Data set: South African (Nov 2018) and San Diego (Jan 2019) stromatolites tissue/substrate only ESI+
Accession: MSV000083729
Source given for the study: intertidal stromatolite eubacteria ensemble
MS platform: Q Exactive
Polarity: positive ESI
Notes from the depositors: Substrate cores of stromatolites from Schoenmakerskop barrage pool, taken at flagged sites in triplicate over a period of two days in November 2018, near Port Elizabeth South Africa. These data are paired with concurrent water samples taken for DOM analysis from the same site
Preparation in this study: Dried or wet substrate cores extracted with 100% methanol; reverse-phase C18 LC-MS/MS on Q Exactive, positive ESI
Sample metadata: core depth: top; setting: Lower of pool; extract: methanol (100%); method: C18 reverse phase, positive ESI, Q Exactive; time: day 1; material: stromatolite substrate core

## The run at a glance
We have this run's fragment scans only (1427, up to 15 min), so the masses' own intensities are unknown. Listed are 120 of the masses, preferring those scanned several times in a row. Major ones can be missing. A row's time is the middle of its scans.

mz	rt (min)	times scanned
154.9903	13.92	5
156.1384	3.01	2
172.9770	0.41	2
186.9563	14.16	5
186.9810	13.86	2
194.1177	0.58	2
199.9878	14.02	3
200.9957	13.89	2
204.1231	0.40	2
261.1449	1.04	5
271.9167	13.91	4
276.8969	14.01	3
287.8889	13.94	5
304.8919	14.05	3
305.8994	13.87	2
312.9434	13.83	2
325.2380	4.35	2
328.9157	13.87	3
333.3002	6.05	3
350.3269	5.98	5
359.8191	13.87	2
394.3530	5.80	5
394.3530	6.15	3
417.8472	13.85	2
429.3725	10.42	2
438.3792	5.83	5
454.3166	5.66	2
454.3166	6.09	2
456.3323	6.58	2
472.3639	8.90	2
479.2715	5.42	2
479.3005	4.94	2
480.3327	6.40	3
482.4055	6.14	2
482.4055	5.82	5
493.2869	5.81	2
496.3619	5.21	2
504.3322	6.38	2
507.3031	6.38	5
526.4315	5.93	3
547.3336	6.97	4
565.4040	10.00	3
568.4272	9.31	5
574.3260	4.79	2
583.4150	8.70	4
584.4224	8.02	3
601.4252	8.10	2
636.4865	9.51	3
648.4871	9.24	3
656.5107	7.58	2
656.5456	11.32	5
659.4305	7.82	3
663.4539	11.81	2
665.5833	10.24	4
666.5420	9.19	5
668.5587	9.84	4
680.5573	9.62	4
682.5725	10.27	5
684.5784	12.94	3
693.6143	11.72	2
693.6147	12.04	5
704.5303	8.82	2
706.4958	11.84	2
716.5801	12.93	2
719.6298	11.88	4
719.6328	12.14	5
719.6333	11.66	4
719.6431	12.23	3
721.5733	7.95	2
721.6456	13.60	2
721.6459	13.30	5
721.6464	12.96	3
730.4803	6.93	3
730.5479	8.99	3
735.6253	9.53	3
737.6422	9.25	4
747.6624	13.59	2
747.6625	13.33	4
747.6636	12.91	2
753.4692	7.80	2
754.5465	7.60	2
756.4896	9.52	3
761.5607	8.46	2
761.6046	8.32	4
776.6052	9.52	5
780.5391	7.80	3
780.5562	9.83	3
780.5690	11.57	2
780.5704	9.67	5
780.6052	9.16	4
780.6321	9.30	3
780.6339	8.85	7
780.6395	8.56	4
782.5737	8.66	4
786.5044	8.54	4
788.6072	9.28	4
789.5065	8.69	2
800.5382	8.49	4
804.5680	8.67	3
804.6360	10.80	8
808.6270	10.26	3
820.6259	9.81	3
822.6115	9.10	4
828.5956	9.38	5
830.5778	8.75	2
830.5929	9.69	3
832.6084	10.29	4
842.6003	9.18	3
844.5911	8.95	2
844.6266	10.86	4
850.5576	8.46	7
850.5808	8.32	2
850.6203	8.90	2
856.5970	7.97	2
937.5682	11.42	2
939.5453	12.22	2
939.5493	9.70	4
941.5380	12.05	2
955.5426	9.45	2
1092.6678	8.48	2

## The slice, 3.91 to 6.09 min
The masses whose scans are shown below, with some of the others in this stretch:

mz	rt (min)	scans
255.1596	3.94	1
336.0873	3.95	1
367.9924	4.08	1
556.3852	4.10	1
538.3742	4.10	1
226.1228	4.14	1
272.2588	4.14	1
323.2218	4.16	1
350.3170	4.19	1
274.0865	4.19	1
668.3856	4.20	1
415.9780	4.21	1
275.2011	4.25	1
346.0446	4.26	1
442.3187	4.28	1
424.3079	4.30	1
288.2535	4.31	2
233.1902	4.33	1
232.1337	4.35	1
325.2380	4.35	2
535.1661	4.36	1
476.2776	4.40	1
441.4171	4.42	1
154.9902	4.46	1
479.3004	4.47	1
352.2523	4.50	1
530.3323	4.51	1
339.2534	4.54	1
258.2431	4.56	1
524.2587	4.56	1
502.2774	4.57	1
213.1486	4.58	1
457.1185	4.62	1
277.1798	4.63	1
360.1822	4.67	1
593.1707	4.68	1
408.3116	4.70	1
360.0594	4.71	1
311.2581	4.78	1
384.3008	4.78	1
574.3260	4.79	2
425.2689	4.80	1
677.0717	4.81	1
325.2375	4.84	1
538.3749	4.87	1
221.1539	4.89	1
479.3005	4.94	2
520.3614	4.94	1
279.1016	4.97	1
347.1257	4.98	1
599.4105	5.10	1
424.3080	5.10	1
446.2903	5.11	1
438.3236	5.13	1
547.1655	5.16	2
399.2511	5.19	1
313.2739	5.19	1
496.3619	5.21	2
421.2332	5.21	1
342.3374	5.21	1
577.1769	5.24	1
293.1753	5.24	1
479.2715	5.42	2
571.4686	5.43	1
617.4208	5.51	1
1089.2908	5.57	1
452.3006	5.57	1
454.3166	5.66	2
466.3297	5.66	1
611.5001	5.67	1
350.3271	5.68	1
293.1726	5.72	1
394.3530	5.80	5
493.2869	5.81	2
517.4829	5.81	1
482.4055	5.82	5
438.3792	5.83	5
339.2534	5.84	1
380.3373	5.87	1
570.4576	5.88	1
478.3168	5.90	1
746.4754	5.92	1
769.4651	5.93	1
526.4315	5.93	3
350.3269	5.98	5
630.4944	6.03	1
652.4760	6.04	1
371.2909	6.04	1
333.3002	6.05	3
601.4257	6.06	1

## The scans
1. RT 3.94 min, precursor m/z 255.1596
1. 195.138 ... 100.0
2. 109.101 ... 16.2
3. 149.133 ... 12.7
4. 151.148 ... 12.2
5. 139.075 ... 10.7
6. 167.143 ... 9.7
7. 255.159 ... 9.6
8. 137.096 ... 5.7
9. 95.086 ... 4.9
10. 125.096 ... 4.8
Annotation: The ion is C14H23O4+.
Fragment ions:
- 255.159: precursor
- 195.138: C12H19O2+ (C2H4O2 lost)
- 167.143: C11H19O+ (C3H4O3 lost)
- 151.148: C11H19+ (C3H4O4 lost)
- 149.133: C11H17+ (C3H6O4 lost)
- 139.075: C8H11O2+ (C6H12O2 lost)
- 137.096: C9H13O+ (C5H10O3 lost)
- 125.096: C8H13O+ (C6H10O3 lost)
- 109.101: C8H13+ (C6H10O4 lost)
- 95.086: C7H11+ (C7H12O4 lost)

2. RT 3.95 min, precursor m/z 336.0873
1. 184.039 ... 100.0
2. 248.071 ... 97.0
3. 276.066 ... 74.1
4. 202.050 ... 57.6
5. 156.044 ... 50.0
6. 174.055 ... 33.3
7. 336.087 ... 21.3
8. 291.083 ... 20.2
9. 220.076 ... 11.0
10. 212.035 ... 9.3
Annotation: The ion is C19H14NO5+.
Fragment ions:
- 336.087: precursor
- 276.066: C17H10NO3+ (C2H4O2 lost)
- 248.071: C16H10NO2+ (C3H4O3 lost)
- 220.076: C15H10NO+ (C4H4O4 lost)
- 202.050: C11H8NO3+ (C8H6O2 lost)
- 184.039: C11H6NO2+ (C8H8O3 lost)
- 174.055: C10H8NO2+ (C9H6O3 lost)
- 156.044: C10H6NO+ (C9H8O4 lost)

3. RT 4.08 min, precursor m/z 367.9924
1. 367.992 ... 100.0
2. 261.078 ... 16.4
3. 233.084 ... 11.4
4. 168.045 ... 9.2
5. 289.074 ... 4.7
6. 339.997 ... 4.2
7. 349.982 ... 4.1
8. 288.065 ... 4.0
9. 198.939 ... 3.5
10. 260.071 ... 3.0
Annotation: Likely formula C18H10BrNO3 ([M+H]+, ion C18H11BrNO3+).
Fragment ions:
- 367.992: precursor
- 349.982: C18H9BrNO2+ (H2O lost)
- 339.997: C17H11BrNO2+ (CO lost)
- 289.074: C18H11NO3+•
- 288.065: C18H10NO3+ (HBr lost)
- 261.078: C17H11NO2+•
- 260.071: C17H10NO2+ (CHBrO lost)
- 233.084: C16H11NO+•
- 198.939: C7H4BrO2+ (C11H7NO lost)
- 168.045: C11H6NO+ (C7H5BrO2 lost)
Structure candidates for C18H10BrNO3 [M+H]+, most likely first:
- 24% 3-[(6-bromo-4-oxochromen-3-yl)methylidene]-1H-indol-2-one, O=C1Nc2ccccc2C1=Cc1coc2ccc(Br)cc2c1=O
- 12% 5-bromo-2-(3-hydroxyquinolin-2-yl)indene-1,3-dione, O=C1c2ccc(Br)cc2C(=O)C1c1nc2ccccc2cc1O
- 3% C.I. Disperse Yellow 64, O=C1c2ccccc2C(=O)C1c1nc2ccccc2c(Br)c1O
- 61% not listed

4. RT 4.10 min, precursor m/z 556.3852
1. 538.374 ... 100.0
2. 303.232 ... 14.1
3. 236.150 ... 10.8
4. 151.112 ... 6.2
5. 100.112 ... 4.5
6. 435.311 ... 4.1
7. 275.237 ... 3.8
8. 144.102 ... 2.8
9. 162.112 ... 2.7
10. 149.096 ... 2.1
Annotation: Tentative composition C30H54NO8+.
Fragment ions:
- 538.374: C30H52NO7+ (H2O lost)
- 435.311: C26H43O5+ (C4H11NO3 lost)
- 303.232: C20H31O2+
- 236.150: C10H22NO5+
- 151.112: C10H15O+
- 100.112: C6H14N+

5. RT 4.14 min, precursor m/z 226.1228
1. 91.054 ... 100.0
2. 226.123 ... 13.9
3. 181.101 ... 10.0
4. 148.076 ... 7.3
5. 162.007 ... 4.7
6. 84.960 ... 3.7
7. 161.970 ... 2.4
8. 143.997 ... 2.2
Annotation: The ion is C15H16NO+.
Fragment ions:
- 226.123: precursor
- 181.101: C14H13+ (CH3NO lost)
- 148.076: C9H10NO+ (C6H6 lost)
- 91.054: C7H7+ (C8H9NO lost)

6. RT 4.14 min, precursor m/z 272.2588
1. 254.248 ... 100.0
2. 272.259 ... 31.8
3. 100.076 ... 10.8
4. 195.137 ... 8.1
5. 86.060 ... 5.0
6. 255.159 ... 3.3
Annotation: Likely formula C16H33NO2 ([M+H]+, ion C16H34NO2+).
Fragment ions:
- 272.259: precursor
- 254.248: C16H32NO+ (H2O lost)
- 100.076: C5H10NO+ (C11H24O lost)
- 86.060: C4H8NO+ (C12H26O lost)
Structure candidates for C16H33NO2 [M+H]+, most likely first:
- 11% CCCCCCCCCCCCN1CCOC(O)C1 (in silico)
- 89% not listed

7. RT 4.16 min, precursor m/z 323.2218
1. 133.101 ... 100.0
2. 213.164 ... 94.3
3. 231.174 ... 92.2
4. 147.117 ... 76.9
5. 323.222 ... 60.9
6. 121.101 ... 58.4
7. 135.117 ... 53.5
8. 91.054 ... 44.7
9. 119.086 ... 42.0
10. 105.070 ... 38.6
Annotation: The ion is C19H31O4+.
Fragment ions:
- 323.222: precursor
- 231.174: C16H23O+ (C3H8O3 lost)
- 213.164: C16H21+
- 147.117: C11H15+ (C8H16O4 lost)
- 135.117: C10H15+ (C9H16O4 lost)
- 133.101: C10H13+ (C9H18O4 lost)
- 121.101: C9H13+
- 119.086: C9H11+
- 105.070: C8H9+
- 91.054: C7H7+

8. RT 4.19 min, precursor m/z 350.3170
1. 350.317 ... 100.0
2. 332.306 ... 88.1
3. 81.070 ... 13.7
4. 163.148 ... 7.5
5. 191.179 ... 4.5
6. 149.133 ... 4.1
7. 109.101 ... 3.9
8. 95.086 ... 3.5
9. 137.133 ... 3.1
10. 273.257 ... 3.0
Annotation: Likely formula C21H39N3O ([M+H]+, ion C21H40N3O+).
Fragment ions:
- 350.317: precursor
- 332.306: C21H38N3+ (H2O lost)
- 191.179: C14H23+ (C7H17N3O lost)
- 163.148: C12H19+ (C9H21N3O lost)
- 149.133: C11H17+
- 109.101: C8H13+
- 81.070: C6H9+

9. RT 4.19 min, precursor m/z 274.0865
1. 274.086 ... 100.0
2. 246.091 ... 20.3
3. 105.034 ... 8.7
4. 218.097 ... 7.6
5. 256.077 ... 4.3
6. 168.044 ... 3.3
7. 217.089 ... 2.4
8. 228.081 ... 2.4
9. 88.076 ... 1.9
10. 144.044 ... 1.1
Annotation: Likely formula C18H11NO2 ([M+H]+, ion C18H12NO2+).
Fragment ions:
- 274.086: precursor
- 256.077: C18H10NO+ (H2O lost)
- 246.091: C17H12NO+ (CO lost)
- 228.081: C17H10N+ (CH2O2 lost)
- 218.097: C16H12N+ (C2O2 lost)
- 217.089: C16H11N+•
- 168.044: C11H6NO+ (C7H6O lost)
- 144.044: C9H6NO+ (C9H6O lost)
- 105.034: C7H5O+ (C11H7NO lost)
Structure candidates for C18H11NO2 [M+H]+, most likely first:
- 12% 2-(1H-indol-3-yl)naphthalene-1,4-dione, O=C1C=C(c2c[nH]c3ccccc23)C(=O)c2ccccc21
- 6% 1-phenyl-9H-carbazole-3,4-dione, O=C1C=C(c2ccccc2)c2[nH]c3ccccc3c2C1=O
- 5% Quinoline Yellow SS, O=C1c2ccccc2C(=O)C1c1ccc2ccccc2n1
- 5% O=C1C=C(c2ccccc2)C(=O)c2c1[nH]c1ccccc21 (in silico)
- 72% not listed

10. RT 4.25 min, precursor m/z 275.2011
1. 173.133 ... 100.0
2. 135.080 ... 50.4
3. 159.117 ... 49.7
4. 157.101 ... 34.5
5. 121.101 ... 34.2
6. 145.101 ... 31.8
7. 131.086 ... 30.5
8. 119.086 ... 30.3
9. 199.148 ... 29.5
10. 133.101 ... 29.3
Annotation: The ion is C18H27O2+.
Fragment ions:
- 199.148: C15H19+ (C3H8O2 lost)
- 173.133: C13H17+ (C5H10O2 lost)
- 159.117: C12H15+ (C6H12O2 lost)
- 157.101: C12H13+ (C6H14O2 lost)
- 145.101: C11H13+ (C7H14O2 lost)
- 135.080: C9H11O+ (C9H16O lost)
- 133.101: C10H13+ (C8H14O2 lost)
- 131.086: C10H11+ (C8H16O2 lost)
- 121.101: C9H13+ (C9H14O2 lost)
- 119.086: C9H11+ (C9H16O2 lost)

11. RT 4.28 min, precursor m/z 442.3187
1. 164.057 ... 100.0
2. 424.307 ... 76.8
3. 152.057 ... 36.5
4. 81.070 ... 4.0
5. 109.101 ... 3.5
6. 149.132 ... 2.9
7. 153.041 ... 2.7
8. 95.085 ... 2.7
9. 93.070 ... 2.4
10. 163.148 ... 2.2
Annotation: Likely formula C25H39N5O2 ([M+H]+, ion C25H40N5O2+).
Fragment ions:
- 424.307: C25H38N5O+ (H2O lost)
- 164.057: C6H6N5O+
- 152.057: C5H6N5O+
- 81.070: C6H9+

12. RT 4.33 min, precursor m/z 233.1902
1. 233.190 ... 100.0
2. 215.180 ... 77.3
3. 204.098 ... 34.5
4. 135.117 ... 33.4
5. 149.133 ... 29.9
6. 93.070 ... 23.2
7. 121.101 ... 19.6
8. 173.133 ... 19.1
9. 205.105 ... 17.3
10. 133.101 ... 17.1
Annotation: The ion is C16H25O+.
Fragment ions:
- 233.190: precursor
- 215.180: C16H23+ (H2O lost)
- 173.133: C13H17+ (C3H8O lost)
- 149.133: C11H17+ (C5H8O lost)
- 135.117: C10H15+ (C6H10O lost)
- 133.101: C10H13+ (C6H12O lost)
- 121.101: C9H13+ (C7H12O lost)
- 93.070: C7H9+ (C9H16O lost)

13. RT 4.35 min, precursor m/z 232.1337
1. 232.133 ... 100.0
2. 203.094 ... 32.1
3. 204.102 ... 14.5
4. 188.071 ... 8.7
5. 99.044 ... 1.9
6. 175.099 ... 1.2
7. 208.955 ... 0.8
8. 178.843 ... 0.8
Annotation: Likely 7-Diethylamino-4-methylcoumarin, CCN(CC)c1ccc2c(C)cc(=O)oc2c1 (C14H17NO2, [M+H]+).
Fragment ions:
- 232.133: precursor
- 204.102: C12H14NO2+ (C2H4 lost)
- 203.094: C12H13NO2+•
- 188.071: C11H10NO2+ (C3H8 lost)
- 99.044: C5H7O2+ (C9H11N lost)
Structure candidates for C14H17NO2 [M+H]+, most likely first:
- 86% 7-Diethylamino-4-methylcoumarin, CCN(CC)c1ccc2c(C)cc(=O)oc2c1
- 14% not listed

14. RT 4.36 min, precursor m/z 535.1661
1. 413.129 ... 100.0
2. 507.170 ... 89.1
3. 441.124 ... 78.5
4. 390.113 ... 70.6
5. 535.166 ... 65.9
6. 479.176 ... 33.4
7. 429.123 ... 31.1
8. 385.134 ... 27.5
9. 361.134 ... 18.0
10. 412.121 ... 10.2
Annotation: Likely formula C35H22N2O4 ([M+H]+, ion C35H23N2O4+).
Fragment ions:
- 535.166: precursor
- 507.170: C34H23N2O3+ (CO lost)
- 479.176: C33H23N2O2+ (C2O2 lost)
- 441.124: C29H17N2O3+ (C6H6O lost)
- 429.123: C28H17N2O3+ (C7H6O lost)
- 413.129: C28H17N2O2+ (C7H6O2 lost)
- 412.121: C28H16N2O2+•
- 390.113: C26H16NO3+ (C9H7NO lost)
- 385.134: C27H17N2O+ (C8H6O3 lost)
- 361.134: C25H17N2O+ (C10H6O3 lost)
Structure candidates for C35H22N2O4 [M+H]+, most likely first:
- 14% O=C1C(=Cc2ccc(O)cc2)c2[nH]c3ccccc3c2C1=C1C(=O)C(c2ccc(O)cc2)c2[nH]c3ccccc3c21 (in silico)
- 86% not listed

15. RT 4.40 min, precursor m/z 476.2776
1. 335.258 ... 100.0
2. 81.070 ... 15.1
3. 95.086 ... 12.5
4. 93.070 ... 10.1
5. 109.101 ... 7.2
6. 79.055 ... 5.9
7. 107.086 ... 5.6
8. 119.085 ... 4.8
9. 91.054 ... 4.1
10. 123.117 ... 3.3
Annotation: Lipid: LPE 18:3 (C23H42NO7P, [M+H]+). Double-bond position and branching are not determined.
Fragment ions:
- 335.258: C21H35O3+ (C2H8NO4P lost)
- 119.085: C9H11+
- 109.101: C8H13+
- 107.086: C8H11+
- 95.086: C7H11+
- 93.070: C7H9+
- 91.054: C7H7+
- 81.070: C6H9+
- 79.055: C6H7+

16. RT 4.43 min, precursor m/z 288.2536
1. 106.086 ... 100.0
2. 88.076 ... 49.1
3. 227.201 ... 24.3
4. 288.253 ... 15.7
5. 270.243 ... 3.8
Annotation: [M+H]+ of C16H33NO3: Lauryl diethanolamide, CCCCCCCCCCCC(=O)N(CCO)CCO, or an isomer much like it.
Fragment ions:
- 288.253: precursor
- 227.201: C14H27O2+ (C2H7NO lost)
- 106.086: C4H12NO2+ (C12H22O lost)
- 88.076: C4H10NO+
Structure candidates for C16H33NO3 [M+H]+, most likely first:
- 16% Lauryl diethanolamide, CCCCCCCCCCCC(=O)N(CCO)CCO
- 84% not listed

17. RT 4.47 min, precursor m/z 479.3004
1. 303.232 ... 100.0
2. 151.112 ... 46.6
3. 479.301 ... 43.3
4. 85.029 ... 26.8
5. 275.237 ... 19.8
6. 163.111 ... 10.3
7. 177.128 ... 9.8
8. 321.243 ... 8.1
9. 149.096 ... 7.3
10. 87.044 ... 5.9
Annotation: The ion is C27H43O7+.
Fragment ions:
- 479.301: precursor
- 321.243: C20H33O3+ (C7H10O4 lost)
- 303.232: C20H31O2+ (C7H12O5 lost)
- 275.237: C19H31O+
- 177.128: C12H17O+
- 163.111: C11H15O+
- 151.112: C10H15O+
- 149.096: C10H13O+
- 87.044: C4H7O2+
- 85.029: C4H5O2+

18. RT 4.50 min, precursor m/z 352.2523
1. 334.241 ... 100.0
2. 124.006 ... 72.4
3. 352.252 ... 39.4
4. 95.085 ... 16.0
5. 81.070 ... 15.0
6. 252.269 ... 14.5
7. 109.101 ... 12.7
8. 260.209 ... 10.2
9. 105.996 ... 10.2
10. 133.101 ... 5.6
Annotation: Likely formula C17H37NO4S ([M+H]+, ion C17H38NO4S+).
Fragment ions:
- 352.252: precursor
- 334.241: C17H36NO3S+ (H2O lost)
- 252.269: C17H34N+
- 133.101: C10H13+
- 124.006: C2H6NO3S+
- 109.101: C8H13+
- 105.996: C2H4NO2S+
- 95.085: C7H11+
- 81.070: C6H9+

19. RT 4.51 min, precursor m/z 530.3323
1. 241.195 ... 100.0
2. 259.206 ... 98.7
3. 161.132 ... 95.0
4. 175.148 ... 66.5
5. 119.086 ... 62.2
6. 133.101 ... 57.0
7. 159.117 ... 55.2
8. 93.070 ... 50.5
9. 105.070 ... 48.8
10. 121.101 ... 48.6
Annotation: Likely formula C27H44O9 ([M+NH4]+, ion C27H48NO9+).
Fragment ions:
- 259.206: C18H27O+
- 241.195: C18H25+
- 175.148: C13H19+
- 161.132: C12H17+
- 159.117: C12H15+
- 133.101: C10H13+
- 121.101: C9H13+
- 119.086: C9H11+
- 105.070: C8H9+
- 93.070: C7H9+

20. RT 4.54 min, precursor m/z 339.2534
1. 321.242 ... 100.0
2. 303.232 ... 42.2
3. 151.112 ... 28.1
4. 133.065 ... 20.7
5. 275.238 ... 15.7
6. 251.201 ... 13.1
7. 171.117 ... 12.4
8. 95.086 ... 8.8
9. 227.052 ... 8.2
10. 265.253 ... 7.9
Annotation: Likely formula C20H34O4 ([M+H]+, ion C20H35O4+).
Fragment ions:
- 321.242: C20H33O3+ (H2O lost)
- 303.232: C20H31O2+ (2 H2O lost)
- 275.238: C19H31O+ (CH2O2 + H2O lost)
- 265.253: C18H33O+ (C2H2O3 lost)
- 251.201: C16H27O2+ (C4H8O2 lost)
- 171.117: C13H15+
- 151.112: C10H15O+ (C10H20O3 lost)
- 133.065: C9H9O+
- 95.086: C7H11+

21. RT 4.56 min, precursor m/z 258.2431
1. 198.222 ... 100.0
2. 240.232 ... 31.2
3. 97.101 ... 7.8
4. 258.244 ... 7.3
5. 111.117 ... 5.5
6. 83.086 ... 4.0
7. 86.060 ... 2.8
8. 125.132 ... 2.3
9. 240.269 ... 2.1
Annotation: Likely formula C15H31NO2 ([M+H]+, ion C15H32NO2+).
Fragment ions:
- 258.244: precursor
- 240.232: C15H30NO+ (H2O lost)
- 198.222: C13H28N+ (C2H4O2 lost)
- 111.117: C8H15+ (C7H17NO2 lost)
- 97.101: C7H13+ (C8H19NO2 lost)
Structure candidates for C15H31NO2 [M+H]+, most likely first:
- 20% Clavaminol N, CC(=O)NC(C)C(O)CCCCCCCC(C)C
- 7% N-(11-hydroxy-11-methyldodecyl)acetamide, CC(=O)NCCCCCCCCCCC(C)(C)O (in silico)
- 6% CCCCCCCCCCC(O)C(C)NC(C)=O (in silico)
- 67% not listed

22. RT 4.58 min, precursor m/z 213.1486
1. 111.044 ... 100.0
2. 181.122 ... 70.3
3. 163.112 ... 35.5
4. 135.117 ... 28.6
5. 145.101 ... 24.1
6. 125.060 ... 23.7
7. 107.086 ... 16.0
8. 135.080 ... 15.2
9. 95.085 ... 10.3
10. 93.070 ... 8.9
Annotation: The ion is C12H21O3+.
Fragment ions:
- 181.122: C11H17O2+ (CH4O lost)
- 163.112: C11H15O+
- 145.101: C11H13+
- 135.117: C10H15+ (C2H6O3 lost)
- 135.080: C9H11O+
- 125.060: C7H9O2+ (C5H12O lost)
- 111.044: C6H7O2+ (C6H14O lost)
- 107.086: C8H11+ (C4H10O3 lost)
- 95.085: C7H11+ (C5H10O3 lost)
- 93.070: C7H9+ (C5H12O3 lost)

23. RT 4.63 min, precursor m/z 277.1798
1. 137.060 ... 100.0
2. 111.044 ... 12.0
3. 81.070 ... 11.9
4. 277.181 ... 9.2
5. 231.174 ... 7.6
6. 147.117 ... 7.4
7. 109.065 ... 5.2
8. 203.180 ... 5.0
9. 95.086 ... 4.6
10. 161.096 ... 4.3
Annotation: The ion is C17H25O3+.
Fragment ions:
- 277.181: precursor
- 231.174: C16H23O+ (CH2O2 lost)
- 203.180: C15H23+ (C2H2O3 lost)
- 161.096: C11H13O+ (C6H12O2 lost)
- 147.117: C11H15+ (C6H10O3 lost)
- 137.060: C8H9O2+ (C9H16O lost)
- 111.044: C6H7O2+ (C11H18O lost)
- 109.065: C7H9O+ (C10H16O2 lost)
- 95.086: C7H11+ (C10H14O3 lost)
- 81.070: C6H9+ (C11H16O3 lost)

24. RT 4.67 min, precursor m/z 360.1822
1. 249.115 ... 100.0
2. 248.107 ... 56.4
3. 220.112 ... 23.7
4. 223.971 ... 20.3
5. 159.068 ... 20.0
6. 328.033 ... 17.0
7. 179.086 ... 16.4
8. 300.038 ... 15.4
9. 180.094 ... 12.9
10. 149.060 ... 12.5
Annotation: No confident match or formula.

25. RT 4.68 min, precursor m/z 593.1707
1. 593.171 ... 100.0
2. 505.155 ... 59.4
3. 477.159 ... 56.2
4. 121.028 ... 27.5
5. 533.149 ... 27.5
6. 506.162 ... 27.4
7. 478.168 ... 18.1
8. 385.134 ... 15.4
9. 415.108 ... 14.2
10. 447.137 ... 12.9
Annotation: Precursor ion composition C24H33O17+; no structure assigned.
Fragment ions:
- 593.171: precursor
- 533.149: C22H29O15+ (C2H4O2 lost)
- 506.162: C21H30O14+•
- 505.155: C21H29O14+ (C3H4O3 lost)
- 478.168: C20H30O13+•
- 477.159: C20H29O13+ (C4H4O4 lost)
- 447.137: C15H27O15+ (C9H6O2 lost)
- 415.108: C14H23O14+ (C10H10O3 lost)
- 385.134: C14H25O12+
- 121.028: C7H5O2+

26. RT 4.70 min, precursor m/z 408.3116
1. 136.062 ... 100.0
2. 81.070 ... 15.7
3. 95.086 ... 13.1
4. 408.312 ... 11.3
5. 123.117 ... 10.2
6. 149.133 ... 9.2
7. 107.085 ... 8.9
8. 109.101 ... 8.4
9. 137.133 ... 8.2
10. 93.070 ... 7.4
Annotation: Likely formula C25H37N5 ([M+H]+, ion C25H38N5+).
Fragment ions:
- 408.312: precursor
- 149.133: C11H17+
- 137.133: C10H17+
- 136.062: C5H6N5+
- 123.117: C9H15+
- 109.101: C8H13+
- 107.085: C8H11+
- 95.086: C7H11+
- 93.070: C7H9+
- 81.070: C6H9+
Structure candidates for C25H37N5 [M+H]+, most likely first:
- 7% C=C1CCC2C(C)(C)CCCC2(C)C1CCC(C)=CCn1cnc2ncnc(N)c21 (in silico)
- 5% CC(C)=CCCC(C)=CCCC(C)=CCCC(C)=CCn1cnc2ncnc(N)c21
- 4% CC(=CCn1cnc2ncnc(N)c21)CCC1(C)C(C)CCC2(C)C(C)=CCCC21 (in silico)
- 3% CC(=CCn1cnc2ncnc(N)c21)CCC1(C)C2=CCCC(C)(C)C2CCC1C (in silico)
- 81% not listed

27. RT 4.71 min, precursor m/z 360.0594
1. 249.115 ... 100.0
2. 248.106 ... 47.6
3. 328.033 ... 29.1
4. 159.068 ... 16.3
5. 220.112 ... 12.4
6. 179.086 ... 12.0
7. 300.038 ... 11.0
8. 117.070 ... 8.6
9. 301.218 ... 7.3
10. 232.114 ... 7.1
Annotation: Likely formula C18H18BrNO2 ([M+H]+, ion C18H19BrNO2+).
Fragment ions:
- 328.033: C17H15BrNO+ (CH4O lost)
- 300.038: C16H15BrN+ (C2H4O2 lost)
- 249.115: C17H15NO+•
- 248.106: C17H14NO+
- 220.112: C16H14N+ (C2H5BrO2 lost)
- 179.086: C14H11+ (C4H8BrNO2 lost)
- 159.068: C10H9NO+•
- 117.070: C9H9+

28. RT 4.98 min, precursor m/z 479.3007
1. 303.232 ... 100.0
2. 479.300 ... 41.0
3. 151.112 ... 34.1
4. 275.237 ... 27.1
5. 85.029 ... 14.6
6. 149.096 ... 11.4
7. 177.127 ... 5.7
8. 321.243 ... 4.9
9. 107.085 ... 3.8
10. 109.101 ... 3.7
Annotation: The ion is C27H43O7+.
Fragment ions:
- 479.300: precursor
- 321.243: C20H33O3+ (C7H10O4 lost)
- 303.232: C20H31O2+ (C7H12O5 lost)
- 275.237: C19H31O+
- 177.127: C12H17O+
- 151.112: C10H15O+
- 149.096: C10H13O+
- 85.029: C4H5O2+

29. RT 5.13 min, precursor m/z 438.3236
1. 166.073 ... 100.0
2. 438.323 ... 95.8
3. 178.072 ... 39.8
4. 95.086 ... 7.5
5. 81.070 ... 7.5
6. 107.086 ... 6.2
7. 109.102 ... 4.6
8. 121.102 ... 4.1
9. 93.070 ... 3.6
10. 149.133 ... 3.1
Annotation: Likely formula C26H39N5O ([M+H]+, ion C26H40N5O+).
Fragment ions:
- 438.323: precursor
- 178.072: C7H8N5O+
- 166.073: C6H8N5O+
- 121.102: C9H13+
- 109.102: C8H13+
- 107.086: C8H11+
- 95.086: C7H11+
- 81.070: C6H9+
Structure candidates for C26H39N5O [M+H]+, most likely first:
- 14% C=C1CCC2C(C)(C)CCCC2(C)C1CCC(C)=CCn1c(=O)n(C)c2ncnc(N)c21
- 9% CC(=CCn1c(=O)n(C)c2ncnc(N)c21)CCC1(C)C(C)CCC2(C)C(C)=CCCC21
- 4% C=C1CCC2C(C)(C)CCCC2(C)C1CCC(C)=CCn1c[n+](C)c2ncnc(N[O-])c21
- 73% not listed

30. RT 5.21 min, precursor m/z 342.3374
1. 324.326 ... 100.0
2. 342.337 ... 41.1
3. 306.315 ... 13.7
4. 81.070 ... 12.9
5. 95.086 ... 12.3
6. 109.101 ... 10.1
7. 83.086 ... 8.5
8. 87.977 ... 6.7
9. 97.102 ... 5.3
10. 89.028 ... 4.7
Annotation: Likely formula C21H43NO2 ([M+H]+, ion C21H44NO2+).
Fragment ions:
- 342.337: precursor
- 324.326: C21H42NO+ (H2O lost)
- 306.315: C21H40N+ (2 H2O lost)
- 109.101: C8H13+
- 97.102: C7H13+
- 95.086: C7H11+
- 83.086: C6H11+
- 81.070: C6H9+

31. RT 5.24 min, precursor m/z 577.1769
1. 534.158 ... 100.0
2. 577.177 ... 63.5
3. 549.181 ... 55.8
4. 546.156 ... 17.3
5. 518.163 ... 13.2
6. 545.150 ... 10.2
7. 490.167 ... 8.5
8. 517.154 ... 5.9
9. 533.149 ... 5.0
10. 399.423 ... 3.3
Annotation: Level 4: C24H32O16 | [M+H]+.
Fragment ions:
- 577.177: precursor
- 549.181: C23H33O15+ (CO lost)
- 546.156: C23H30O15+•
- 545.150: C23H29O15+ (CH4O lost)
- 534.158: C22H30O15+•
- 533.149: C22H29O15+ (C2H4O lost)
- 518.163: C22H30O14+•
- 517.154: C22H29O14+ (C2H4O2 lost)

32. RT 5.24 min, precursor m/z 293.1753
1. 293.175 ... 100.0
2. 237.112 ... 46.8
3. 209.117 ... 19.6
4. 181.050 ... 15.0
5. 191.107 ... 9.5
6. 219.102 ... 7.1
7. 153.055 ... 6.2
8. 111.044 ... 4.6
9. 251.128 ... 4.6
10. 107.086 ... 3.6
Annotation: Likely formula C17H24O4 ([M+H]+, ion C17H25O4+).
Fragment ions:
- 293.175: precursor
- 251.128: C14H19O4+ (C3H6 lost)
- 237.112: C13H17O4+ (C4H8 lost)
- 219.102: C13H15O3+ (C4H10O lost)
- 209.117: C12H17O3+ (C5H8O lost)
- 191.107: C12H15O2+ (C5H10O2 lost)
- 181.050: C9H9O4+ (C8H16 lost)
- 153.055: C8H9O3+ (C9H16O lost)
- 111.044: C6H7O2+ (C11H18O2 lost)
- 107.086: C8H11+ (C9H14O4 lost)

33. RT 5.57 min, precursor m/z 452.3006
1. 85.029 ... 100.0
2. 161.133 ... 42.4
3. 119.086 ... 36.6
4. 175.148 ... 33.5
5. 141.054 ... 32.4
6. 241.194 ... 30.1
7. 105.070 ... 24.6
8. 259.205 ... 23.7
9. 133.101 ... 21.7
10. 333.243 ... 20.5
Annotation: Likely formula C25H38O6 ([M+NH4]+, ion C25H42NO6+).
Fragment ions:
- 333.243: C21H33O3+ (C4H9NO3 lost)
- 259.205: C18H27O+ (C7H15NO5 lost)
- 241.194: C18H25+
- 175.148: C13H19+
- 161.133: C12H17+
- 141.054: C7H9O3+
- 133.101: C10H13+
- 119.086: C9H11+
- 105.070: C8H9+
- 85.029: C4H5O2+

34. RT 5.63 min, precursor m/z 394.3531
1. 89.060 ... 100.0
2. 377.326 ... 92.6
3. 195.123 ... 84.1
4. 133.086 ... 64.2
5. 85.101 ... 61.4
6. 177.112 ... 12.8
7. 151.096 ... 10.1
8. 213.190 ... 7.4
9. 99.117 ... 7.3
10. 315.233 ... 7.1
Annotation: Likely formula C21H44O5 ([M+NH4]+, ion C21H48NO5+).
Fragment ions:
- 377.326: C21H45O5+ (NH3 lost)
- 195.123: C8H19O5+ (C13H29N lost)
- 151.096: C6H15O4+
- 99.117: C7H15+
- 85.101: C6H13+
Structure candidates for C21H44O5 [M+NH4]+, most likely first:
- 39% 2-[2-[2-(2-tridecoxyethoxy)ethoxy]ethoxy]ethanol, CCCCCCCCCCCCCOCCOCCOCCOCCO
- 11% 2-[2-[2-[2-(11-methyldodecoxy)ethoxy]ethoxy]ethoxy]ethanol, CC(C)CCCCCCCCCCOCCOCCOCCOCCO
- 3% CCCCCCCCCC(C)CCOCCOCCOCCOCCO (in silico)
- 47% not listed

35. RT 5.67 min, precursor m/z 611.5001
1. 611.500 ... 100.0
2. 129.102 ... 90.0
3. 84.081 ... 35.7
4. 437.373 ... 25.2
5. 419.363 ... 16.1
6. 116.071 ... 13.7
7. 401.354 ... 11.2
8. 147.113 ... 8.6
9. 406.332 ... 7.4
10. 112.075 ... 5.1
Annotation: Tentative composition C35H67N2O6+.
Fragment ions:
- 611.500: precursor
- 437.373: C26H49N2O3+ (C9H18O3 lost)
- 419.363: C26H47N2O2+ (C9H20O4 lost)
- 406.332: C25H44NO3+
- 147.113: C6H15N2O2+
- 129.102: C6H13N2O+
- 116.071: C5H10NO2+
- 112.075: C6H10NO+
- 84.081: C5H10N+

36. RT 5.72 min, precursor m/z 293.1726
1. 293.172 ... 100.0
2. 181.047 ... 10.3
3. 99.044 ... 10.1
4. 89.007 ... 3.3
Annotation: Tentative composition C15H26NaO4+.
Fragment ions:
- 293.172: precursor
- 181.047: C7H10NaO4+ (C8H16 lost)
- 99.044: C5H7O2+ (C10H19NaO2 lost)

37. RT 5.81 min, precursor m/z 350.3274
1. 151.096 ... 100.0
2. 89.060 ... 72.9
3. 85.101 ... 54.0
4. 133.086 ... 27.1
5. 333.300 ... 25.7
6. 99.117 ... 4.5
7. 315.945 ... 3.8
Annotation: Tentatively 2-[2-(2-tridecoxyethoxy)ethoxy]ethanol, CCCCCCCCCCCCCOCCOCCOCCO or a related isomer (C19H40O4, [M+NH4]+).
Fragment ions:
- 333.300: C19H41O4+ (NH3 lost)
- 151.096: C6H15O4+ (C13H29N lost)
- 99.117: C7H15+
- 85.101: C6H13+

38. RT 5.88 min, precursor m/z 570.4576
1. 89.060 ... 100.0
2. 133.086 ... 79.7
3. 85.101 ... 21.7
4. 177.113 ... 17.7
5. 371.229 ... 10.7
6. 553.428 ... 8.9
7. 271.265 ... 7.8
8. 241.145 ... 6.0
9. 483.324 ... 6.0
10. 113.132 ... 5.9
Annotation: Likely formula C29H60O9 ([M+NH4]+, ion C29H64NO9+). Likely class: Organooxygen compounds.
Fragment ions:
- 371.229: C16H35O9+ (C13H29N lost)
- 177.113: C8H17O4+
- 133.086: C6H13O3+
- 113.132: C8H17+
- 89.060: C4H9O2+
- 85.101: C6H13+
Structure candidates for C29H60O9 [M+NH4]+, most likely first:
- 26% CCCCCCCCCCCC(C)OCCOCCOCCOCCOCCOCCOCCOCCO
- 14% CCCCCCCCCCCCCOCCOCCOCCOCCOCCOCCOCCOCCO
- 4% CCCCCCCCCCC(CC)OCCOCCOCCOCCOCCOCCOCCOCCO (in silico)
- 3% CCCCCCC(CCCCCC)OCCOCCOCCOCCOCCOCCOCCOCCO (in silico)
- 53% not listed

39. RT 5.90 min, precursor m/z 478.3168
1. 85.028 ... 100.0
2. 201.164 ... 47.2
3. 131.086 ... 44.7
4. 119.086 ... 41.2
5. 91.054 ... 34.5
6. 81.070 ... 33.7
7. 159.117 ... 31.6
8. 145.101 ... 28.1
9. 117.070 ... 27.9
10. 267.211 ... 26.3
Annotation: Likely formula C27H40O6 ([M+NH4]+, ion C27H44NO6+). Likely class: Glycerolipids.
Fragment ions:
- 267.211: C20H27+
- 201.164: C15H21+
- 159.117: C12H15+
- 145.101: C11H13+
- 131.086: C10H11+
- 119.086: C9H11+
- 117.070: C9H9+
- 91.054: C7H7+
- 85.028: C4H5O2+
- 81.070: C6H9+

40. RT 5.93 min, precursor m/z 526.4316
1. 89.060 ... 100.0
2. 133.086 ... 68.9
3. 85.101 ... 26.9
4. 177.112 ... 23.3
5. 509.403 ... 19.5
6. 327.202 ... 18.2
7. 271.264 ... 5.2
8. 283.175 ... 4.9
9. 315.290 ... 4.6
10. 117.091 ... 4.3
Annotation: Likely formula C27H56O8 ([M+NH4]+, ion C27H60NO8+).
Fragment ions:
- 509.403: C27H57O8+ (NH3 lost)
- 327.202: C14H31O8+ (C13H29N lost)
- 283.175: C12H27O7+
- 271.264: C17H35O2+
- 117.091: C6H13O2+
- 85.101: C6H13+
Structure candidates for C27H56O8 [M+NH4]+, most likely first:
- 19% CCCCCCCCCCCCCOCCOCCOCCOCCOCCOCCOCCO
- 10% CCCCCCCCCCCC(C)OCCOCCOCCOCCOCCOCCOCCO (in silico)
- 71% not listed

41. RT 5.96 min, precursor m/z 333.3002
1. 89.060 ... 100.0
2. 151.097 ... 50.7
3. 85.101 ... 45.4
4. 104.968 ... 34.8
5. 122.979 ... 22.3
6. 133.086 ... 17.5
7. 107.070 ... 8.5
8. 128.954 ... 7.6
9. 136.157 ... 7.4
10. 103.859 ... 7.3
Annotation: Elutes with scan 37, and together they fit one molecule, C19H40O4, as [M+NH4]+ there and [M+H]+ here. The ion is then C19H41O4+.
Fragment ions:
- 151.097: C6H15O4+ (C13H26 lost)
- 107.070: C4H11O3+
- 85.101: C6H13+
Structure candidates for C19H40O4 [M+H]+, most likely first:
- 45% 2-[2-(2-tridecoxyethoxy)ethoxy]ethanol, CCCCCCCCCCCCCOCCOCCOCCO
- 55% not listed

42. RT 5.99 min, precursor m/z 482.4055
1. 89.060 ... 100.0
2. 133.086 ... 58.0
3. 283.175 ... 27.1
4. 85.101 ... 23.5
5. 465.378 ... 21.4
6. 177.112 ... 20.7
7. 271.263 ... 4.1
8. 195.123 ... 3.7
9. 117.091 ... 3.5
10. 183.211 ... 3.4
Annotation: Likely formula C25H52O7 ([M+NH4]+, ion C25H56NO7+). Likely class: Organooxygen compounds.
Fragment ions:
- 465.378: C25H53O7+ (NH3 lost)
- 283.175: C12H27O7+ (C13H29N lost)
- 85.101: C6H13+

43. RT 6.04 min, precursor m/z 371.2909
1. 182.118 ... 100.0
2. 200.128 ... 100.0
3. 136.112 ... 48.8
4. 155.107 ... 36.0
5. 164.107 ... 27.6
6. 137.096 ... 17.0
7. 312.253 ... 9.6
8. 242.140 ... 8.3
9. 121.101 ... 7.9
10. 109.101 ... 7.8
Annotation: Likely formula C20H35NO4 ([M+NH4]+, ion C20H39N2O4+).
Fragment ions:
- 312.253: C18H34NO3+ (C2H5NO lost)
- 242.140: C12H20NO4+ (C8H19N lost)
- 200.128: C10H18NO3+ (C10H21NO lost)
- 182.118: C10H16NO2+ (C10H23NO2 lost)
- 164.107: C10H14NO+
- 155.107: C9H15O2+
- 137.096: C9H13O+
- 136.112: C9H14N+
- 121.101: C9H13+
- 109.101: C8H13+

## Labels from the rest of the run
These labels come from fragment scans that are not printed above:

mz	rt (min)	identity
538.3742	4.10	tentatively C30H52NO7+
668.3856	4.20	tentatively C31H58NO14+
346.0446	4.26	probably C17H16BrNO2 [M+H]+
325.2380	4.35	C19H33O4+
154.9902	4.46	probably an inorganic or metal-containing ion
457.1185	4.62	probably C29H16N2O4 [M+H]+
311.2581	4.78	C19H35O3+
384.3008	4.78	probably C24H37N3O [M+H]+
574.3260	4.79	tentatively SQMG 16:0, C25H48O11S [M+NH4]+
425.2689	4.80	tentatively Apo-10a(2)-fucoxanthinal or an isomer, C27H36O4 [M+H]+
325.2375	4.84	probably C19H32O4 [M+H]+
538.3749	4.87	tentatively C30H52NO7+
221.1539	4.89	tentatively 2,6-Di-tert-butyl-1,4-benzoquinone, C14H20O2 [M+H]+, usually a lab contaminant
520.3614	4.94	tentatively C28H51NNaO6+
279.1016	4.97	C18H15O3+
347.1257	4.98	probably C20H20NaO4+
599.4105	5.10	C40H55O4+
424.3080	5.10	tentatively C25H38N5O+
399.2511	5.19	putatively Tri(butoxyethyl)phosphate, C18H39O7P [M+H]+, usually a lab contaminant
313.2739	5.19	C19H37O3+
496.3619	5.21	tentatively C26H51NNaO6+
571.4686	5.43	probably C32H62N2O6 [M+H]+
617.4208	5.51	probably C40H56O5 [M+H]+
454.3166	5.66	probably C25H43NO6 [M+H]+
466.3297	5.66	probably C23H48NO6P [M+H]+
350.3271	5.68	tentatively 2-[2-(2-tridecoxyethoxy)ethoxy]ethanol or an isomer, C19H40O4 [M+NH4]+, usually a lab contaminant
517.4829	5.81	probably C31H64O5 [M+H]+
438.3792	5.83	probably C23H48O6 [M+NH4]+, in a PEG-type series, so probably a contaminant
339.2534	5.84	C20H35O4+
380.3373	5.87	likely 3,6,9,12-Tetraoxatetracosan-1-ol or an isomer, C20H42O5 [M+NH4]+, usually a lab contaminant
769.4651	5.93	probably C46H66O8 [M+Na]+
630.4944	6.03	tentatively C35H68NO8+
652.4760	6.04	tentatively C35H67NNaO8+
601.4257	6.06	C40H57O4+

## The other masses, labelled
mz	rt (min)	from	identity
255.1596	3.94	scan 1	C14H23O4+
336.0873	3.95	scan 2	C19H14NO5+
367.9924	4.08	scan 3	probably C18H10BrNO3 [M+H]+
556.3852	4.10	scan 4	tentatively C30H54NO8+
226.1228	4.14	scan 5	C15H16NO+
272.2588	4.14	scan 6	probably C16H33NO2 [M+H]+
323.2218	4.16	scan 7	C19H31O4+
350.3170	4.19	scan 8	probably C21H39N3O [M+H]+
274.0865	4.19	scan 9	probably C18H11NO2 [M+H]+
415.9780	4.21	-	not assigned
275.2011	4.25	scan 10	C18H27O2+
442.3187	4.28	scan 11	probably C25H39N5O2 [M+H]+
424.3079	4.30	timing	probably [M+H-H2O]+ of the molecule that gives 442.3187 (C25H39N5O2)
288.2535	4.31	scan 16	Lauryl diethanolamide or an isomer, C16H33NO3 [M+H]+, usually a lab contaminant
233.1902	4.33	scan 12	C16H25O+
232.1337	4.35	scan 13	likely 7-Diethylamino-4-methylcoumarin, C14H17NO2 [M+H]+, usually a lab contaminant
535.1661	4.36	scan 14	probably C35H22N2O4 [M+H]+
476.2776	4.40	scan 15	LPE 18:3, C23H42NO7P [M+H]+
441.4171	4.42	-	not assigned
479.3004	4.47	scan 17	C27H43O7+
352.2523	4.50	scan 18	probably C17H37NO4S [M+H]+
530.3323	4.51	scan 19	probably C27H44O9 [M+NH4]+
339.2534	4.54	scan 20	probably C20H34O4 [M+H]+
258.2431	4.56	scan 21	probably C15H31NO2 [M+H]+
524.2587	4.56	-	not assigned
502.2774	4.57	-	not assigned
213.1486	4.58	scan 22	C12H21O3+
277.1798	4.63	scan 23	C17H25O3+
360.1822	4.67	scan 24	not assigned
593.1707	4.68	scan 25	C24H33O17+
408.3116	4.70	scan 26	probably C25H37N5 [M+H]+
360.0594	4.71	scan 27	probably C18H18BrNO2 [M+H]+
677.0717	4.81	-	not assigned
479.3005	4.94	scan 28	C27H43O7+
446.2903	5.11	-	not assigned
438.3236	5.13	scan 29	probably C26H39N5O [M+H]+
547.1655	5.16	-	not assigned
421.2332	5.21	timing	probably [M+Na]+ of the molecule that gives 399.2511 (putatively Tri(butoxyethyl)phosphate), usually a lab contaminant
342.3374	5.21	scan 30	probably C21H43NO2 [M+H]+
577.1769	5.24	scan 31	probably C24H32O16 [M+H]+
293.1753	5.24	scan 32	probably C17H24O4 [M+H]+
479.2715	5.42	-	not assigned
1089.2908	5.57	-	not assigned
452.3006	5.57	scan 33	probably C25H38O6 [M+NH4]+
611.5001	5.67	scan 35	tentatively C35H67N2O6+
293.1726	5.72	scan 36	tentatively C15H26NaO4+
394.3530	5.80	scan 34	probably C21H44O5 [M+NH4]+, in a PEG-type series, so probably a contaminant
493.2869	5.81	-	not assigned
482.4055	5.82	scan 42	probably C25H52O7 [M+NH4]+, in a PEG-type series, so probably a contaminant
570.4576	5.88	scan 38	probably C29H60O9 [M+NH4]+, in a PEG-type series, so probably a contaminant
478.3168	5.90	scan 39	probably C27H40O6 [M+NH4]+
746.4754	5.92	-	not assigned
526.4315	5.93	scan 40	probably C27H56O8 [M+NH4]+, in a PEG-type series, so probably a contaminant
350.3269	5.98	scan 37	tentatively 2-[2-(2-tridecoxyethoxy)ethoxy]ethanol or an isomer, C19H40O4 [M+NH4]+, usually a lab contaminant
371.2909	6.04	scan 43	probably C20H35NO4 [M+NH4]+
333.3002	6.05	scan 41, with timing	probably [M+H]+ of the molecule that gives 350.3269 (tentatively 2-[2-(2-tridecoxyethoxy)ethoxy]ethanol or an isomer), usually a lab contaminant

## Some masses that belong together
- At 4.28 min, 2 masses probably come from one molecule, C25H39N5O2: 442.3187 [M+H]+ and 424.3079 [M+H-H2O]+.
- At 5.19 min, 2 masses probably come from one molecule, putatively Tri(butoxyethyl)phosphate (C18H39O7P), usually a lab contaminant: 399.2511 [M+H]+ and 421.2332 [M+Na]+.
- At 5.98 min, 2 masses probably come from one molecule, tentatively 2-[2-(2-tridecoxyethoxy)ethoxy]ethanol or an isomer (C19H40O4), usually a lab contaminant: 350.3269 [M+NH4]+ and 333.3002 [M+H]+.